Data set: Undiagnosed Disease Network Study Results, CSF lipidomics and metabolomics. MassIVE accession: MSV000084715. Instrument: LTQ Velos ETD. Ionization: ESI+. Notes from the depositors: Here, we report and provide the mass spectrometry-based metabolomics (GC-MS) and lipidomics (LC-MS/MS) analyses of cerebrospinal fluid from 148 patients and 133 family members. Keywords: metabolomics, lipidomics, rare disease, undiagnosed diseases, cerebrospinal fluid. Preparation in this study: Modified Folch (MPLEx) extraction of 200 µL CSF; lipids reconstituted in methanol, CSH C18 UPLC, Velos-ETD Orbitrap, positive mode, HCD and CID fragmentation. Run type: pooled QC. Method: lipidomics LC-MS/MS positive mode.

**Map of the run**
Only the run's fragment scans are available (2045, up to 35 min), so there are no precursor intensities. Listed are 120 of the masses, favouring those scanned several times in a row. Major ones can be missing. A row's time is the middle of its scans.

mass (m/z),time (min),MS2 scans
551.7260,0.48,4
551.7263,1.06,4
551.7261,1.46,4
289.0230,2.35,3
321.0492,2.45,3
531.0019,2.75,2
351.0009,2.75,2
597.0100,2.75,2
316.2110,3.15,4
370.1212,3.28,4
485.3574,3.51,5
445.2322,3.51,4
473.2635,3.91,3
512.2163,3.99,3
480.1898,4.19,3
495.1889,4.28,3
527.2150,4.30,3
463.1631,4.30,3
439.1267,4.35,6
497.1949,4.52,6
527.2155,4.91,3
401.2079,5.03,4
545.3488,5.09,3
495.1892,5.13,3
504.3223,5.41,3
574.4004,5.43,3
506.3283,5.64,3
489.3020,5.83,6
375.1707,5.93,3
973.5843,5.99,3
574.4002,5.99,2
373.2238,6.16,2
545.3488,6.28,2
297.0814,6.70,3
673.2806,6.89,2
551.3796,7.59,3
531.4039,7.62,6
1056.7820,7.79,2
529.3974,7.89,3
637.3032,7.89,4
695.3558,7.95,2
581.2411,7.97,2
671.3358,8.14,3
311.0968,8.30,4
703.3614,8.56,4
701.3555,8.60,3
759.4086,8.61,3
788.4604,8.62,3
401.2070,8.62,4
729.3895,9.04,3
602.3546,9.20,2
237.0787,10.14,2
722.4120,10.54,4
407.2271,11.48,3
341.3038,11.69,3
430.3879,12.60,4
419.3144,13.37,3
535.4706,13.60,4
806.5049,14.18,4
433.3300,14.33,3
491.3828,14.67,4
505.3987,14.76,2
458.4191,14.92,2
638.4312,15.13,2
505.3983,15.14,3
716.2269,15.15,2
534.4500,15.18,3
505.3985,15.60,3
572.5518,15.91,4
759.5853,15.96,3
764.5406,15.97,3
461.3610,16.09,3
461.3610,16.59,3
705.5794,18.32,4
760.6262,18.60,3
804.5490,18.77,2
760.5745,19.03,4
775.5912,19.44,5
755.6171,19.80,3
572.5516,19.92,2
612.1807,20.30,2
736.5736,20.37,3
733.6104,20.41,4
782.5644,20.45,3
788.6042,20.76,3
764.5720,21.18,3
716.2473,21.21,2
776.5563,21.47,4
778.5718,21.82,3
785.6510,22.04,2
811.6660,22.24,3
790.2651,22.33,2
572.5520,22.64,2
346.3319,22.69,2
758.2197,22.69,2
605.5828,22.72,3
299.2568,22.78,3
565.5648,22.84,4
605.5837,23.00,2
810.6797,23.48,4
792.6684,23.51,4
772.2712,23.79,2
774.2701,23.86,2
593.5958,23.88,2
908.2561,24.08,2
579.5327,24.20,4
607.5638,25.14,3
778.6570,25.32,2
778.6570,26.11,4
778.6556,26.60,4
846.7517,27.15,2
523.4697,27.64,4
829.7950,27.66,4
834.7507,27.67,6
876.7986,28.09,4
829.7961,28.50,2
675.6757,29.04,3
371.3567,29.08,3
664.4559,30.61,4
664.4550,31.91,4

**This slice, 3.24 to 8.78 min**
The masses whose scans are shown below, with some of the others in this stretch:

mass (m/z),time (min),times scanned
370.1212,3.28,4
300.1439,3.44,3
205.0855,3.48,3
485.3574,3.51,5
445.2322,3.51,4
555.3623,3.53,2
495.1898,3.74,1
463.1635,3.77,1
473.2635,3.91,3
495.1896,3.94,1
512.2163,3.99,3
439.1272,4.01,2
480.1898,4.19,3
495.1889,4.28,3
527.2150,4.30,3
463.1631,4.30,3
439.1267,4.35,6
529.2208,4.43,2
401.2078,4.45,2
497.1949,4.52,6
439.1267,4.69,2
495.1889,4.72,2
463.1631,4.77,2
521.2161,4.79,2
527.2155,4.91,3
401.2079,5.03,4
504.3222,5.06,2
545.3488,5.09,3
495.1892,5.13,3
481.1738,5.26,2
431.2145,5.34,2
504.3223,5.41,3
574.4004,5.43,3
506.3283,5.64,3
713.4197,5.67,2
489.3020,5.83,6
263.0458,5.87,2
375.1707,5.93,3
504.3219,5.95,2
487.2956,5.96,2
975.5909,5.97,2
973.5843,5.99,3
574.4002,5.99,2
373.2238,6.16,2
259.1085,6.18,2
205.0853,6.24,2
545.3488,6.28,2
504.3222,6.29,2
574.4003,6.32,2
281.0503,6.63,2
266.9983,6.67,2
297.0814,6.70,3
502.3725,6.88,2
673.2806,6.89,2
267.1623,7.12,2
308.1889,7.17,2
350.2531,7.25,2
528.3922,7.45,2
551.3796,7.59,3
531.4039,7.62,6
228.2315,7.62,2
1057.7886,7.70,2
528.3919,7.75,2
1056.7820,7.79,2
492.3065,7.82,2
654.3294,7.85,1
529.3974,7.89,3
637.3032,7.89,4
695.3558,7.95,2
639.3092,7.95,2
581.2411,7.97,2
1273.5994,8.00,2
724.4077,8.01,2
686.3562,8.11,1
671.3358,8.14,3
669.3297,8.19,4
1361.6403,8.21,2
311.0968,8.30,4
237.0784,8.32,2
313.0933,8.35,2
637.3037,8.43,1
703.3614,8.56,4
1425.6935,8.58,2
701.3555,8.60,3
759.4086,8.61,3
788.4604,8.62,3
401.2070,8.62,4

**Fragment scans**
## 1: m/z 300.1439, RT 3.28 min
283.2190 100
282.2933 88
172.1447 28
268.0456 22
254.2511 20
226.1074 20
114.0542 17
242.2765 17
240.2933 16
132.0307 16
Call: Fragments with one fitting formula: 114.0542 C5H8NO2+. Formula: undetermined. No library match.

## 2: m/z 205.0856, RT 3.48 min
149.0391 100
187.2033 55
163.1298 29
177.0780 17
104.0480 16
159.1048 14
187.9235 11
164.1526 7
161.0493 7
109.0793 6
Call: Best ion formula, uncertain: C12H13O3+. A better scan would help confirm this. Some main peaks are unassigned, so the spectrum may be mixed.

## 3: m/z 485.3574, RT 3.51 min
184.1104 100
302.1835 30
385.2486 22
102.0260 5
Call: Best ion formula, uncertain: C26H49N2O6+. A better scan would help confirm this.

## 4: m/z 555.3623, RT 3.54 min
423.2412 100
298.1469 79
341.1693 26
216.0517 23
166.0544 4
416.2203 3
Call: Ion C29H51N2O8+, likely [M+H]+ of C29H50N2O8; structure open. A better scan would help confirm this.
Peak formulas, by exact mass:
  216.0517 = C11H8N2O3+•
  298.1469 = C21H18N2+•
  341.1693 = C16H25N2O6+
  423.2412 = C26H33NO4+•

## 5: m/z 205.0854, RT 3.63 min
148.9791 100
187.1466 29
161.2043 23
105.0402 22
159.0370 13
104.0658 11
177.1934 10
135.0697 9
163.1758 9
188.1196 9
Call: Best ion formula, uncertain: C12H13O3+. A better scan would help confirm this. Some main peaks are unassigned, so the spectrum may be mixed.

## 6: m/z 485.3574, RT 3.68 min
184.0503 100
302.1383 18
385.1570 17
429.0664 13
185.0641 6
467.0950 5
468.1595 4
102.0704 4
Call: Composition C26H49N2O6+; not identified further. A better scan would help confirm this.

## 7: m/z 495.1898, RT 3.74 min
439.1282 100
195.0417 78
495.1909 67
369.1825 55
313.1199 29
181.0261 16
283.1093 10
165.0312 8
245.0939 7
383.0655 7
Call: Losses from the precursor: C4H8 to 439.1282. Candidate ion formulas, none certain: C21H37O9P2+, score 0.82. Top candidate: [M+H]+ of C21H36O9P2. If C21H37O9P2+: fragment formulas: 439.1282 C17H29O9P2+, 383.0655 C13H21O9P2+, 369.1825 C19H30O5P+, 313.1199 C15H22O5P+, 283.1093 C14H20O4P+, 245.0939 C11H18O4P+, 195.0417 C6H12O5P+, 181.0261 C5H10O5P+, 165.0312 C5H10O4P+. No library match.

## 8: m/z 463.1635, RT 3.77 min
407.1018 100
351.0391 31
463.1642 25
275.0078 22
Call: Losses from the precursor: C4H8 to 407.1018. Candidate ion formulas, none certain: C20H33O8P2+, score 0.39. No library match.

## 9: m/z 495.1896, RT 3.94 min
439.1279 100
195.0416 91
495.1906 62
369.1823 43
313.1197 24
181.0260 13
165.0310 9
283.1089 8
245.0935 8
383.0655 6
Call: Losses from the precursor: C4H8 to 439.1279. Candidate ion formulas, none certain: C21H37O9P2+, score 0.84. Top candidate: [M+H]+ of C21H36O9P2. If C21H37O9P2+: peaks explained: 439.1279 C17H29O9P2+, 383.0655 C13H21O9P2+, 369.1823 C19H30O5P+, 313.1197 C15H22O5P+, 283.1089 C14H20O4P+, 245.0935 C11H18O4P+, 195.0416 C6H12O5P+, 181.0260 C5H10O5P+, 165.0310 C5H10O4P+. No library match.

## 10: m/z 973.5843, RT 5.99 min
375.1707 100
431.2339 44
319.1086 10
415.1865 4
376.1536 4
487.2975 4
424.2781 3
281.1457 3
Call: Best ion formula, uncertain: C58H87O8P2+.
Peak formulas, by exact mass:
  319.1086 = C17H20O4P+
  375.1707 = C21H28O4P+
  431.2339 = C25H36O4P+

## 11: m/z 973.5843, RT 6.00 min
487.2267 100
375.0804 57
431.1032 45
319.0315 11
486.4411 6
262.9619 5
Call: Best ion formula, uncertain: C58H87O8P2+. A better scan would help confirm this.
Peak formulas, by exact mass:
  431.1032 = C25H20O5P+
  487.2267 = C34H31O3+

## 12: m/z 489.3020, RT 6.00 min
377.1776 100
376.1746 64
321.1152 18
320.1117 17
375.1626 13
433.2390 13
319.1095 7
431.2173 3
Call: Best ion formula, uncertain: C29H44O4P+. The selected precursor is its M+2 isotope peak.

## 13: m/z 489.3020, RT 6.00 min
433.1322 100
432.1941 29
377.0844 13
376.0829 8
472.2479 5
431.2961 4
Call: Best ion formula, uncertain: C29H44O4P+. The selected precursor is its M+2 isotope peak.

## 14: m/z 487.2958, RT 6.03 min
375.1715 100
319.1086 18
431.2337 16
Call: Tentatively CC(C)(C)c1cc2c(c(C(C)(C)C)c1)OP(=O)(O)Oc1c(cc(C(C)(C)C)cc1C(C)(C)C)C2 (C29H43O4P, [M+H]+). Class: Organic phosphoric acids and derivatives.
Ranked candidates for C29H43O4P [M+H]+:
  CC(C)(C)c1cc2c(c(C(C)(C)C)c1)OP(=O)(O)Oc1c(cc(C(C)(C)C)cc1C(C)(C)C)C2 (0.53)
  CC(C)(C)c1ccc2c(C(C)(C)C)c1Cc1c(C(C)(C)C)ccc(c1C(C)(C)C)OP(=O)(O)O2 (0.04)
  COP1(=O)Oc2c(cc(C(C)(C)C)cc2C(C)(C)C)-c2cc(C(C)(C)C)cc(C(C)(C)C)c2O1 (0.04)
  CC(C)(C)c1cc2c(c(C(C)(C)C)c1)Cc1c(cc(C(C)(C)C)cc1C(C)(C)C)OP(=O)(O)O2 (0.04)
  something else (0.35)
Peak formulas, by exact mass:
  319.1086 = C17H20O4P+
  375.1715 = C21H28O4P+
  431.2337 = C25H36O4P+ loss of C4H8

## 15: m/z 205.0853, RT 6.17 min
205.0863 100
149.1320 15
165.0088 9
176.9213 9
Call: Best ion formula, uncertain: C12H13O3+.

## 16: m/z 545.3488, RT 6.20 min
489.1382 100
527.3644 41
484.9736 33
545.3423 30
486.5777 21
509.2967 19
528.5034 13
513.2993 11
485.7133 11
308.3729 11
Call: Best ion formula, uncertain: C31H50N2O4P+. This ion alone may not settle the call. Some main peaks are unassigned, so the spectrum may be mixed.

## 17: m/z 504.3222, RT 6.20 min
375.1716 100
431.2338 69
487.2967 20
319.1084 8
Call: Best ion formula, uncertain: C29H47NO4P+.
Ranked candidates for C29H43O4P [M+NH4]+:
  CC(C)(C)c1cc2c(c(C(C)(C)C)c1)OP(=O)(O)Oc1c(cc(C(C)(C)C)cc1C(C)(C)C)C2 (0.47)
  something else (0.53)
Peak formulas, by exact mass:
  319.1084 = C17H20O4P+
  375.1716 = C21H28O4P+
  431.2338 = C25H36O4P+ loss of C4H11N
  487.2967 = C29H44O4P+ loss of NH3

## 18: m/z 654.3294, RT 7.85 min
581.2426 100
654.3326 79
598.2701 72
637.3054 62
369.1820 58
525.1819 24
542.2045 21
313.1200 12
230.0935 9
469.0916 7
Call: Best ion formula, uncertain: C33H54NO8P2+. A better scan would help confirm this.
Peak formulas, by exact mass:
  230.0935 = C10H17NO3P+
  313.1200 = C15H22O5P+
  369.1820 = C19H30O5P+
  542.2045 = C25H38NO8P2+
  581.2426 = C29H43O8P2+ loss of C4H11N
  598.2701 = C29H46NO8P2+ loss of C4H8
  637.3054 = C33H51O8P2+ loss of NH3
  654.3326 = precursor

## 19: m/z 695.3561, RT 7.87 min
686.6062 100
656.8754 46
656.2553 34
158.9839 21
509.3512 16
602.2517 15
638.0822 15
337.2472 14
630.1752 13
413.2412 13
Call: Best ion formula, uncertain: C35H57N2O8P2+. This ion alone may not settle the call. Some main peaks are unassigned, so the spectrum may be mixed.

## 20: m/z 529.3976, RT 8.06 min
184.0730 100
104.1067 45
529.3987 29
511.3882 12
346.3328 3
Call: Losses from the precursor: H2O to 511.3882. Candidate ion formulas, none certain: C32H53N2O4+, score 0.79; C25H58N2O7P+, score 0.19. Top candidate: [M+H]+ of C32H52N2O4. If C32H53N2O4+: fragments: 511.3882 C32H51N2O3+, 104.1067 C5H14NO+. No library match.

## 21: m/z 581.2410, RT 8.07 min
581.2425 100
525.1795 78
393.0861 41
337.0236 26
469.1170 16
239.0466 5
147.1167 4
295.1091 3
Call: Losses from the precursor: C4H8 to 525.1795. Fragments with one fitting formula: 147.1167 C11H15+. Candidate ion formulas, none certain: C29H43O8P2+, score 0.22. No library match.

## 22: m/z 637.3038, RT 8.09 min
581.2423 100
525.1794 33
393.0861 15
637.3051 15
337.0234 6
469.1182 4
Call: Best ion formula, uncertain: C33H51O8P2+. This ion alone may not settle the call.
Peak formulas, by exact mass:
  337.0234 = C11H15O8P2+
  393.0861 = C15H23O8P2+
  525.1794 = C25H35O8P2+
  581.2423 = C29H43O8P2+ loss of C4H8
  637.3051 = precursor

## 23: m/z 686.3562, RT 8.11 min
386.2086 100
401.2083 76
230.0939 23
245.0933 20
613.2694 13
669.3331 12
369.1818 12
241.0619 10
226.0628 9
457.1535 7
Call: Candidate ion formulas, none certain: C34H58NO9P2+, score 0.13. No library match.

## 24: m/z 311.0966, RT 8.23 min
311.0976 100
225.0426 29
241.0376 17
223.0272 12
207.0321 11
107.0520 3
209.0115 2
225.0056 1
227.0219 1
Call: Reads as siloxane background ion.

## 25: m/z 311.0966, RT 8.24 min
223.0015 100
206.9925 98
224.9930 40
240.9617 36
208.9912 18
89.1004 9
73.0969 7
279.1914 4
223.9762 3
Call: Reads as siloxane background ion. A better scan would help confirm this.

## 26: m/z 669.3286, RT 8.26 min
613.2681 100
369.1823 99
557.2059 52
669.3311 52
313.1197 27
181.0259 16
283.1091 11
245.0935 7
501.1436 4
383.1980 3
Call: Losses from the precursor: C4H8 to 613.2681. Candidate ion formulas, none certain: C34H55O9P2+, score 0.12. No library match.

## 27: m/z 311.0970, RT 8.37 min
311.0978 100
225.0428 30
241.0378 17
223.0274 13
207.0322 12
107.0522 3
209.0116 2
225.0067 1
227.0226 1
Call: Reads as siloxane background ion.

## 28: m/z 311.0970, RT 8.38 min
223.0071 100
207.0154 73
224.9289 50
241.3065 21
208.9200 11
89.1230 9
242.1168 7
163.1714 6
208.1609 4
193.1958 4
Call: Reads as siloxane background ion. A better scan would help confirm this.

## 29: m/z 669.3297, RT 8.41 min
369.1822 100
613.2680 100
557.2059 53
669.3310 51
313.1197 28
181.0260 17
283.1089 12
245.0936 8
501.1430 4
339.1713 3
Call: Losses from the precursor: C4H8 to 613.2680. Candidate ion formulas, none certain: C34H55O9P2+, score 0.24. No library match.

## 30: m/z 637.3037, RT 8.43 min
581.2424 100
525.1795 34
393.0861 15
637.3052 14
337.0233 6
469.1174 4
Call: Losses from the precursor: C4H8 to 581.2424. Candidate ion formulas, none certain: C29H49O15+, score 0.71. Top candidate: [M+H]+ of C29H48O15. If C29H49O15+: assigned ions: 581.2424 C25H41O15+, 525.1795 C21H33O15+, 393.0861 C11H21O15+. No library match.

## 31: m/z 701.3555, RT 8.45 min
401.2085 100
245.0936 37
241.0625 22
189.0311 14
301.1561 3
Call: Best ion formula, uncertain: C35H59O10P2+.
Peak formulas, by exact mass:
  189.0311 = C7H10O4P+
  241.0625 = C11H14O4P+
  245.0936 = C11H18O4P+
  401.2085 = C20H34O6P+

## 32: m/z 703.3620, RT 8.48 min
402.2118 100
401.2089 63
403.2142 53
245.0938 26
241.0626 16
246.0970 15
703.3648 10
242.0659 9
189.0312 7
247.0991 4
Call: Best ion formula, uncertain: C35H59O10P2+. The selected precursor is its M+2 isotope peak.

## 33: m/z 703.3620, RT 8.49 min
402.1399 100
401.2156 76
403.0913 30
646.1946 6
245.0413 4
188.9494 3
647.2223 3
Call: Best ion formula, uncertain: C35H59O10P2+. The selected precursor is its M+2 isotope peak.

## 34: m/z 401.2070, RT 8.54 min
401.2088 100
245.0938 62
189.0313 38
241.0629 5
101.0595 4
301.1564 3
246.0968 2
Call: Fragments with one fitting formula: 101.0595 C5H9O2+. Candidate ion formulas, none certain: C20H34O6P+, score 0.42. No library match.

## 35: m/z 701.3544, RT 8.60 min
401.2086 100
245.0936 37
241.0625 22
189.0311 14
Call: Best ion formula, uncertain: C35H59O10P2+.
Peak formulas, by exact mass:
  189.0311 = C7H10O4P+
  241.0625 = C11H14O4P+
  245.0936 = C11H18O4P+
  401.2086 = C20H34O6P+

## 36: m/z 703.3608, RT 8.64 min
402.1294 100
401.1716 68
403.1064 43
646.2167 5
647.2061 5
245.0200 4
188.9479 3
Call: Best ion formula, uncertain: C35H59O10P2+. The selected precursor is its M+2 isotope peak.

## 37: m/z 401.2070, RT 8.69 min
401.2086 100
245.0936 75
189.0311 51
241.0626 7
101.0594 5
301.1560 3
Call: Fragments with one fitting formula: 101.0594 C5H9O2+. Candidate ion formulas, none certain: C20H34O6P+, score 0.39. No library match.

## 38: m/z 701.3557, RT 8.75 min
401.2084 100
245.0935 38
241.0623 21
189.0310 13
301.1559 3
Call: Best ion formula, uncertain: C35H59O10P2+.
Peak formulas, by exact mass:
  189.0310 = C7H10O4P+
  241.0623 = C11H14O4P+
  245.0935 = C11H18O4P+
  401.2084 = C20H34O6P+

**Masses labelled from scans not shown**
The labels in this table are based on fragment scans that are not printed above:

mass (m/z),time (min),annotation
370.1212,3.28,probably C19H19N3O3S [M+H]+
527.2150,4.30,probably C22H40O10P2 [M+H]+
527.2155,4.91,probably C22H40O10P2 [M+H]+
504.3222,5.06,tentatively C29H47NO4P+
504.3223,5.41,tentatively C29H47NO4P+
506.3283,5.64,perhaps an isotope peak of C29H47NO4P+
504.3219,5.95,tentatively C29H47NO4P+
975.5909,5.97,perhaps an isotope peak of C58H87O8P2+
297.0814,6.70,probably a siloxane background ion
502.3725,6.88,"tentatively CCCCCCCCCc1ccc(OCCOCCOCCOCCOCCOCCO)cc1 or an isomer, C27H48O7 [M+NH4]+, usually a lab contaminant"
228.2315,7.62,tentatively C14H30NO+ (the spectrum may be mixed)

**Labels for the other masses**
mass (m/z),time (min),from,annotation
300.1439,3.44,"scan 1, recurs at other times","no label (perhaps background, or a peak's tail)"
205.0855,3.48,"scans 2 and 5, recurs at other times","tentatively C12H13O3+ (the spectrum may be mixed) (perhaps background, or a peak's tail)"
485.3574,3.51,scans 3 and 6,tentatively C26H49N2O6+
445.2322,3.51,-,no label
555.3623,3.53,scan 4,probably C29H50N2O8 [M+H]+
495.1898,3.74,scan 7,no label
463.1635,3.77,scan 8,no label
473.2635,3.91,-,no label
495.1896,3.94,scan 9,no label
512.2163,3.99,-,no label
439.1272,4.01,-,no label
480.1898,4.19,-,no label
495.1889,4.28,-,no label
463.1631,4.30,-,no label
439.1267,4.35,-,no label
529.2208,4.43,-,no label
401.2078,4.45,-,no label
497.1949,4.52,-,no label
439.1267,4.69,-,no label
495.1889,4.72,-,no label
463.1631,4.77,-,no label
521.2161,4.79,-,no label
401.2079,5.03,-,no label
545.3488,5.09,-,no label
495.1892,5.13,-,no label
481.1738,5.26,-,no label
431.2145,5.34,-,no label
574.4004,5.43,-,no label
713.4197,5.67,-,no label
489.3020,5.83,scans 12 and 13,perhaps an isotope peak of C29H44O4P+
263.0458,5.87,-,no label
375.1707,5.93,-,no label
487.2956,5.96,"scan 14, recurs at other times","tentatively CC(C)(C)c1cc2c(c(C(C)(C)C)c1)OP(=O)(O)Oc1c(cc(C(C)(C)C)cc1C(C)(C)C)C2, C29H43O4P [M+H]+, usually a lab contaminant (perhaps background, or a peak's tail)"
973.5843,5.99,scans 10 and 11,tentatively C58H87O8P2+
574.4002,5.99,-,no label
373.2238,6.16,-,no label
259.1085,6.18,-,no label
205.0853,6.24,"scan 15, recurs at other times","tentatively C12H13O3+ (perhaps background, or a peak's tail)"
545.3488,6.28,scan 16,tentatively C31H50N2O4P+ (the spectrum may be mixed)
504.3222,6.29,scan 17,tentatively C29H47NO4P+
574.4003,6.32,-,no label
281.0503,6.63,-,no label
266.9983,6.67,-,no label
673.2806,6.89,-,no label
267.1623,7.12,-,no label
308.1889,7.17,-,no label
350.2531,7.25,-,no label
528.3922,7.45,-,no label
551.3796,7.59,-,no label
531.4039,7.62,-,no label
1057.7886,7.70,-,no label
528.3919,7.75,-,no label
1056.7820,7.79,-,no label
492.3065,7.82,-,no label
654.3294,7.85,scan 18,tentatively C33H54NO8P2+
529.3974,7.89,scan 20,no label
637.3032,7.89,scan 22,tentatively C33H51O8P2+
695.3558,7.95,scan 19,tentatively C35H57N2O8P2+ (the spectrum may be mixed)
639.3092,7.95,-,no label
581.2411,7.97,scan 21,no label
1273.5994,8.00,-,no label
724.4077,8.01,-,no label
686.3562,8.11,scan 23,no label
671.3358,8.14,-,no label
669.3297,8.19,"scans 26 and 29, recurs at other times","no label (perhaps background, or a peak's tail)"
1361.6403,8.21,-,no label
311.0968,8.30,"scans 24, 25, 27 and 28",probably a siloxane background ion
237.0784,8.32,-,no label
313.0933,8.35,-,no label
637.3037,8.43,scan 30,no label
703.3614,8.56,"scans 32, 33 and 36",perhaps an isotope peak of C35H59O10P2+
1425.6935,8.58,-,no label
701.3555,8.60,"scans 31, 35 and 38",tentatively C35H59O10P2+
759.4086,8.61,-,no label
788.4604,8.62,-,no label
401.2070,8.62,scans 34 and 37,no label